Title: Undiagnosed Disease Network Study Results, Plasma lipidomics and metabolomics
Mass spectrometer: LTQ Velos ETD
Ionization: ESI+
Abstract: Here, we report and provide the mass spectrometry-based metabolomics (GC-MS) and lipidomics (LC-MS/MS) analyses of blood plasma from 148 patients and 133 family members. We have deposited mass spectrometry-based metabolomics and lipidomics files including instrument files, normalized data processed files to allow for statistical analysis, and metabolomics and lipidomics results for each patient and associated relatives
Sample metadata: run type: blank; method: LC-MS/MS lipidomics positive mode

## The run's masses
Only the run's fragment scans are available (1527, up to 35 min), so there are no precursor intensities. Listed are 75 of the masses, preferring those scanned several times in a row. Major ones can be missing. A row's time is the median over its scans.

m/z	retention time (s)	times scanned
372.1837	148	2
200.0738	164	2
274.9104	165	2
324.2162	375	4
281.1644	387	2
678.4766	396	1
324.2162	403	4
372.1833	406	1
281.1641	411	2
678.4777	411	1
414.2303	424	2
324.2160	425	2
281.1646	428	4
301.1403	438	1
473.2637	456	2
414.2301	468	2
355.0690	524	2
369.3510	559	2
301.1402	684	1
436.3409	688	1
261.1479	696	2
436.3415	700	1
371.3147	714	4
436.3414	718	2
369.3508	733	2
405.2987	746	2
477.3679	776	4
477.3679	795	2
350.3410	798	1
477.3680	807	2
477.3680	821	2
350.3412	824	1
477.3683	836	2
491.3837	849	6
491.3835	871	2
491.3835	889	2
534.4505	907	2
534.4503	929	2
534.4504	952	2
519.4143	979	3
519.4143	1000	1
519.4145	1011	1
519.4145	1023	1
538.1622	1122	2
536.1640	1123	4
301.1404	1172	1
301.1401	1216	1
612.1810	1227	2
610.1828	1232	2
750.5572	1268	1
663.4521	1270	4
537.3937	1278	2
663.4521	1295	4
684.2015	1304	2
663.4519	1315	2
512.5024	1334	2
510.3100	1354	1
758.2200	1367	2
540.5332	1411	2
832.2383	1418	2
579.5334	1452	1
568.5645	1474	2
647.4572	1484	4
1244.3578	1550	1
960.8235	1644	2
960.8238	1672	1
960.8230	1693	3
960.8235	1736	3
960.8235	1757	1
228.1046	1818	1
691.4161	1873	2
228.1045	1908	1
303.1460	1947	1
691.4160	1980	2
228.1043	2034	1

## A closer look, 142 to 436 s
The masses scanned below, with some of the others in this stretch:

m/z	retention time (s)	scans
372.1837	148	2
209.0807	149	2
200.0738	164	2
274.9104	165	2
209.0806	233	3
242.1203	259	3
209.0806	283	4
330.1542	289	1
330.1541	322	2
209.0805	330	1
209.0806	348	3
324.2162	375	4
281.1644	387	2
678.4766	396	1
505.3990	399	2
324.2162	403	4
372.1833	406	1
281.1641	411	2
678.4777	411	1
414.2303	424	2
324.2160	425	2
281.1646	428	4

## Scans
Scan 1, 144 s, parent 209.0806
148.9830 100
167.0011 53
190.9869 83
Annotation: Tentative composition C11H13O4+. Some main peaks are unassigned, so the spectrum may be mixed.

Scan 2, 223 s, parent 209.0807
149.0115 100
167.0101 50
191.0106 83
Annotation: Likely calcium adduct ion: CaC5H17N2O4+. This scan alone may not settle the call.

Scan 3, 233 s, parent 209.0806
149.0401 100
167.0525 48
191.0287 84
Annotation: Likely calcium adduct ion: CaC5H17N2O4+. This scan alone may not settle the call.

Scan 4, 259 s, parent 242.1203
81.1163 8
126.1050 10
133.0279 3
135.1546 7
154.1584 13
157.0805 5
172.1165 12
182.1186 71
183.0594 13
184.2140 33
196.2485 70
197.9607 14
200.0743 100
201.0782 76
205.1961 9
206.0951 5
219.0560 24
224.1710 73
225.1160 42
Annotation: Mass differences fit C3H6 to 200.0743. Fragments with one fitting formula: 154.1584 C10H20N+.

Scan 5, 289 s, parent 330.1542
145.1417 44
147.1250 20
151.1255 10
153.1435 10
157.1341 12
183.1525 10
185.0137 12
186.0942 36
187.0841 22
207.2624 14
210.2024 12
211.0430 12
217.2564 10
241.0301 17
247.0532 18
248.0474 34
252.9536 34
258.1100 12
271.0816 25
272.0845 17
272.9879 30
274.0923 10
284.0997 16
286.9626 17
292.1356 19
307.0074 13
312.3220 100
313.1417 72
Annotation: Mass differences fit C4H8 to 274.0923, C3H9N to 271.0816. Fragments with one fitting formula: 157.1341 C8H17N2O+, 147.1250 C5H15N4O+.

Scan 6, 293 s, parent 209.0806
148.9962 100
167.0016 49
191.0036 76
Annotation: Tentative composition C11H13O4+. This scan alone may not settle the call. Some main peaks are unassigned, so the spectrum may be mixed.

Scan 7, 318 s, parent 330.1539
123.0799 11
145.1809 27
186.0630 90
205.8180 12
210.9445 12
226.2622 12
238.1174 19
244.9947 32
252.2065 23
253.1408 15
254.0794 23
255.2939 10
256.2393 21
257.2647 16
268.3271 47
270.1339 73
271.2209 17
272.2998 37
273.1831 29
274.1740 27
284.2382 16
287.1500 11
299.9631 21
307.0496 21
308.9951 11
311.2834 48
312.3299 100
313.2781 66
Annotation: Mass differences fit HNCO to 287.1500, C2H4O2 to 270.1339.

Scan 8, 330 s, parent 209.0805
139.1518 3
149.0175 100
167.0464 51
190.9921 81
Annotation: Tentative composition C11H13O4+. This scan alone may not settle the call. Some main peaks are unassigned, so the spectrum may be mixed.

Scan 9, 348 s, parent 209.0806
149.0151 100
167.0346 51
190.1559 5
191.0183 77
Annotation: Tentative composition C11H13O4+. This scan alone may not settle the call. Some main peaks are unassigned, so the spectrum may be mixed.

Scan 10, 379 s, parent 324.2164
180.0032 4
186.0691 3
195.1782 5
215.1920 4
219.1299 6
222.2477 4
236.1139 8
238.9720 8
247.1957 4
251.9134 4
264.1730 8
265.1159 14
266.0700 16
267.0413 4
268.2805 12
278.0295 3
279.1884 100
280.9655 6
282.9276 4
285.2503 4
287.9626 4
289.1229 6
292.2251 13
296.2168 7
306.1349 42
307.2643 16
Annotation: Tentative composition C18H30NO4+. Some main peaks are unassigned, so the spectrum may be mixed.

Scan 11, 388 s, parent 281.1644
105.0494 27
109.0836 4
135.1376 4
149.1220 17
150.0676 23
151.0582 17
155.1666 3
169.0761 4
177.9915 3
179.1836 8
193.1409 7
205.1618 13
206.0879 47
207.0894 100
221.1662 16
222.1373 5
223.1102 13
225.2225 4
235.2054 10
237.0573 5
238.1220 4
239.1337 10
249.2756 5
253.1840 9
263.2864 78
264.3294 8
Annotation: Likely formula C18H20N2O ([M+H]+, ion C18H21N2O+). Some main peaks are unassigned, so the spectrum may be mixed.

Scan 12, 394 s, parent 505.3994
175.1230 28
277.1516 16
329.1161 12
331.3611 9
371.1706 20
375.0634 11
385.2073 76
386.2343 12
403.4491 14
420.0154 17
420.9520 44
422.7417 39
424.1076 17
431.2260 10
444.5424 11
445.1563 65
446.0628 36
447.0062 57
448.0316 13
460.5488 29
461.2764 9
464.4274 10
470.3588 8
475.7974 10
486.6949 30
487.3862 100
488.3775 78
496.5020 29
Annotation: The ion is C30H53N2O4+.

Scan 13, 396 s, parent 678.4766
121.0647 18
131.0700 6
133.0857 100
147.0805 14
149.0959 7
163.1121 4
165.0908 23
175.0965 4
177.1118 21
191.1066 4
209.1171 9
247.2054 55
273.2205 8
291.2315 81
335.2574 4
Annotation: Tentatively CCCCCCCCCc1ccc(OCCOCCOCCOCCOCCOCCOCCOCCOCCOCCO)cc1 or a related isomer (C35H64O11, [M+NH4]+).
Candidates for C35H64O11 [M+NH4]+, with the chance of each:
- 0.34 CCCCCCCCCc1ccc(OCCOCCOCCOCCOCCOCCOCCOCCOCCOCCO)cc1
- 0.06 CC(C)CC(C)CC(C)c1ccc(OCCOCCOCCOCCOCCOCCOCCOCCOCCOCCO)cc1
- 0.06 CCC(C)CCC(CC)c1ccc(OCCOCCOCCOCCOCCOCCOCCOCCOCCOCCO)cc1
- 0.04 CCCCCCC(C)(C)c1ccc(OCCOCCOCCOCCOCCOCCOCCOCCOCCOCCO)cc1
- 0.03 CC(C)CCCCCCc1ccc(OCCOCCOCCOCCOCCOCCOCCOCCOCCOCCO)cc1
- 0.47 not listed
Fragment ions:
- 121.0647 C8H9O+
- 131.0700 C6H11O3+
- 133.0857 C6H13O3+
- 147.0805 C10H11O+
- 149.0959 C10H13O+
- 163.1121 C11H15O+
- 165.0908 C10H13O2+
- 177.1118 C8H17O4+
- 191.1066 C12H15O2+
- 209.1171 C12H17O3+
- 247.2054 C17H27O+
- 273.2205 C19H29O+
- 291.2315 C19H31O2+
- 335.2574 C21H35O3+

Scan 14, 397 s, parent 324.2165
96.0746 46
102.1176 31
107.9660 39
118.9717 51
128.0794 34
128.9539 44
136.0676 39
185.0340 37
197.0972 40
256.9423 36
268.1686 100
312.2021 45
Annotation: Tentative composition C18H30NO4+.

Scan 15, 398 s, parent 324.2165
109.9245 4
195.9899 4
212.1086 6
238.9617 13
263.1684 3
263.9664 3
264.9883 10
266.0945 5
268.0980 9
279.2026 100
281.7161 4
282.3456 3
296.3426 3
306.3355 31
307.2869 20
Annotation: Tentative composition C18H30NO4+. Some main peaks are unassigned, so the spectrum may be mixed.

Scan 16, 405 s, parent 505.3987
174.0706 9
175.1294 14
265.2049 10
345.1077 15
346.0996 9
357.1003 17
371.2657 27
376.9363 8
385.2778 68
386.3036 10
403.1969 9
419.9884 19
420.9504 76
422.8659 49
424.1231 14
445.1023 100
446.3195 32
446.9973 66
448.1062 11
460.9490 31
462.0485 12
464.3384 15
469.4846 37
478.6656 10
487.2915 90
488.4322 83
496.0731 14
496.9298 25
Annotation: Tentative composition C30H53N2O4+. This scan alone may not settle the call. Some main peaks are unassigned, so the spectrum may be mixed.

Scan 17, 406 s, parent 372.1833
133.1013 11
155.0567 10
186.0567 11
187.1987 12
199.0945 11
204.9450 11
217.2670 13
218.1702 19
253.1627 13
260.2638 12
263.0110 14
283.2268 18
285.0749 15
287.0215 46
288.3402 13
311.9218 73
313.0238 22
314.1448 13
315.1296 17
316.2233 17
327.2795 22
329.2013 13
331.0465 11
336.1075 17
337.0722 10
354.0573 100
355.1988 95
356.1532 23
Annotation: Fragments with one fitting formula: 133.1013 C10H13+.

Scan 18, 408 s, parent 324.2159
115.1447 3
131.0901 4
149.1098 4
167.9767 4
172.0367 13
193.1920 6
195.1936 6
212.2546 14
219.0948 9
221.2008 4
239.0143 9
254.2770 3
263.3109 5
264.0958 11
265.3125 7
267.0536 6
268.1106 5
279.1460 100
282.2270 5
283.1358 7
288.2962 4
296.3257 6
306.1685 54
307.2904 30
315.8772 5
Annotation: Tentative composition C18H30NO4+.

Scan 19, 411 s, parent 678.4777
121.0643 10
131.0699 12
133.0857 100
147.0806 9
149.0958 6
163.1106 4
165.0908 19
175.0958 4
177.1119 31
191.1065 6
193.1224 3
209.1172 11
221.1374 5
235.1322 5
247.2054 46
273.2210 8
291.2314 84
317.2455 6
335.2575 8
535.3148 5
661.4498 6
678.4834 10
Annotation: Tentatively CCCCCCCCCc1ccc(OCCOCCOCCOCCOCCOCCOCCOCCOCCOCCO)cc1 or a related isomer (C35H64O11, [M+NH4]+).
Candidates for C35H64O11 [M+NH4]+, with the chance of each:
- 0.34 CCCCCCCCCc1ccc(OCCOCCOCCOCCOCCOCCOCCOCCOCCOCCO)cc1
- 0.06 CC(C)CC(C)CC(C)c1ccc(OCCOCCOCCOCCOCCOCCOCCOCCOCCOCCO)cc1
- 0.06 CCC(C)CCC(CC)c1ccc(OCCOCCOCCOCCOCCOCCOCCOCCOCCOCCO)cc1
- 0.04 CCCCCCC(C)(C)c1ccc(OCCOCCOCCOCCOCCOCCOCCOCCOCCOCCO)cc1
- 0.03 CC(C)CCCCCCc1ccc(OCCOCCOCCOCCOCCOCCOCCOCCOCCOCCO)cc1
- 0.47 not listed
Fragment ions:
- 121.0643 C8H9O+
- 131.0699 C6H11O3+
- 133.0857 C6H13O3+
- 147.0806 C10H11O+
- 149.0958 C10H13O+
- 165.0908 C10H13O2+
- 175.0958 C8H15O4+
- 177.1119 C8H17O4+
- 191.1065 C12H15O2+
- 209.1172 C12H17O3+
- 221.1374 C10H21O5+
- 235.1322 C14H19O3+
- 247.2054 C17H27O+
- 273.2210 C19H29O+
- 291.2314 C19H31O2+
- 317.2455 C21H33O2+
- 335.2575 C21H35O3+
- 535.3148 C26H47O11+
- 661.4498 C35H65O11+ loss of NH3
- 678.4834 C35H68NO11+ (precursor)

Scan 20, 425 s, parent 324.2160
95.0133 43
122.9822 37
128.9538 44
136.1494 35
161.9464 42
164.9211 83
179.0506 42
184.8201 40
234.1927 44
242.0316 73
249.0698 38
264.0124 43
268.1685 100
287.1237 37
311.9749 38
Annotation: Tentative composition C18H30NO4+.

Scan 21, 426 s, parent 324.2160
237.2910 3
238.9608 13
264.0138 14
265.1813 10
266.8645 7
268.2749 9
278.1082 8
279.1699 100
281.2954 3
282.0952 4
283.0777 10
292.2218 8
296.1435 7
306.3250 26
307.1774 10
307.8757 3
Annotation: Tentative composition C18H30NO4+. Some main peaks are unassigned, so the spectrum may be mixed.

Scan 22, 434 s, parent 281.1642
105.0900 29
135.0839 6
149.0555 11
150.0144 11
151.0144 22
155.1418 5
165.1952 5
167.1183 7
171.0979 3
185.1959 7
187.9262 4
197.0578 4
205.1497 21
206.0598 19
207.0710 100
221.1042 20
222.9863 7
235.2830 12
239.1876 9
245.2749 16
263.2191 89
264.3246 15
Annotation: Tentative composition C18H21N2O+. Some main peaks are unassigned, so the spectrum may be mixed.

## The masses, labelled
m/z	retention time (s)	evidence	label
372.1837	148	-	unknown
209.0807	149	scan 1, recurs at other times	tentatively C11H13O4+ (the spectrum may be mixed) (perhaps background, or a peak's tail)
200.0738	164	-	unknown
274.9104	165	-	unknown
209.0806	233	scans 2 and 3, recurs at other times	probably a calcium adduct ion (perhaps background, or a peak's tail)
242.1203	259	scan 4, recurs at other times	unknown (perhaps background, or a peak's tail)
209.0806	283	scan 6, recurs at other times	tentatively C11H13O4+ (the spectrum may be mixed) (perhaps background, or a peak's tail)
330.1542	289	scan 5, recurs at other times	unknown (perhaps background, or a peak's tail)
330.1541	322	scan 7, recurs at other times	unknown (perhaps background, or a peak's tail)
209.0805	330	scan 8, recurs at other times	tentatively C11H13O4+ (the spectrum may be mixed) (perhaps background, or a peak's tail)
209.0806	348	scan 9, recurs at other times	tentatively C11H13O4+ (the spectrum may be mixed) (perhaps background, or a peak's tail)
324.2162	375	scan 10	tentatively C18H30NO4+ (the spectrum may be mixed)
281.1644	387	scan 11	probably C18H20N2O [M+H]+ (the spectrum may be mixed)
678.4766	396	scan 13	tentatively CCCCCCCCCc1ccc(OCCOCCOCCOCCOCCOCCOCCOCCOCCOCCO)cc1 or an isomer, C35H64O11 [M+NH4]+, usually a lab contaminant
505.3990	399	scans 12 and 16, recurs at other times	probably C30H53N2O4+ (perhaps background, or a peak's tail)
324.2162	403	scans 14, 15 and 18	tentatively C18H30NO4+
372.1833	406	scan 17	unknown
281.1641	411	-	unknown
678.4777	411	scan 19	tentatively CCCCCCCCCc1ccc(OCCOCCOCCOCCOCCOCCOCCOCCOCCOCCO)cc1 or an isomer, C35H64O11 [M+NH4]+, usually a lab contaminant
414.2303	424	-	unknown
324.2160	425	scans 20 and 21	tentatively C18H30NO4+
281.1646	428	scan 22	tentatively C18H21N2O+ (the spectrum may be mixed)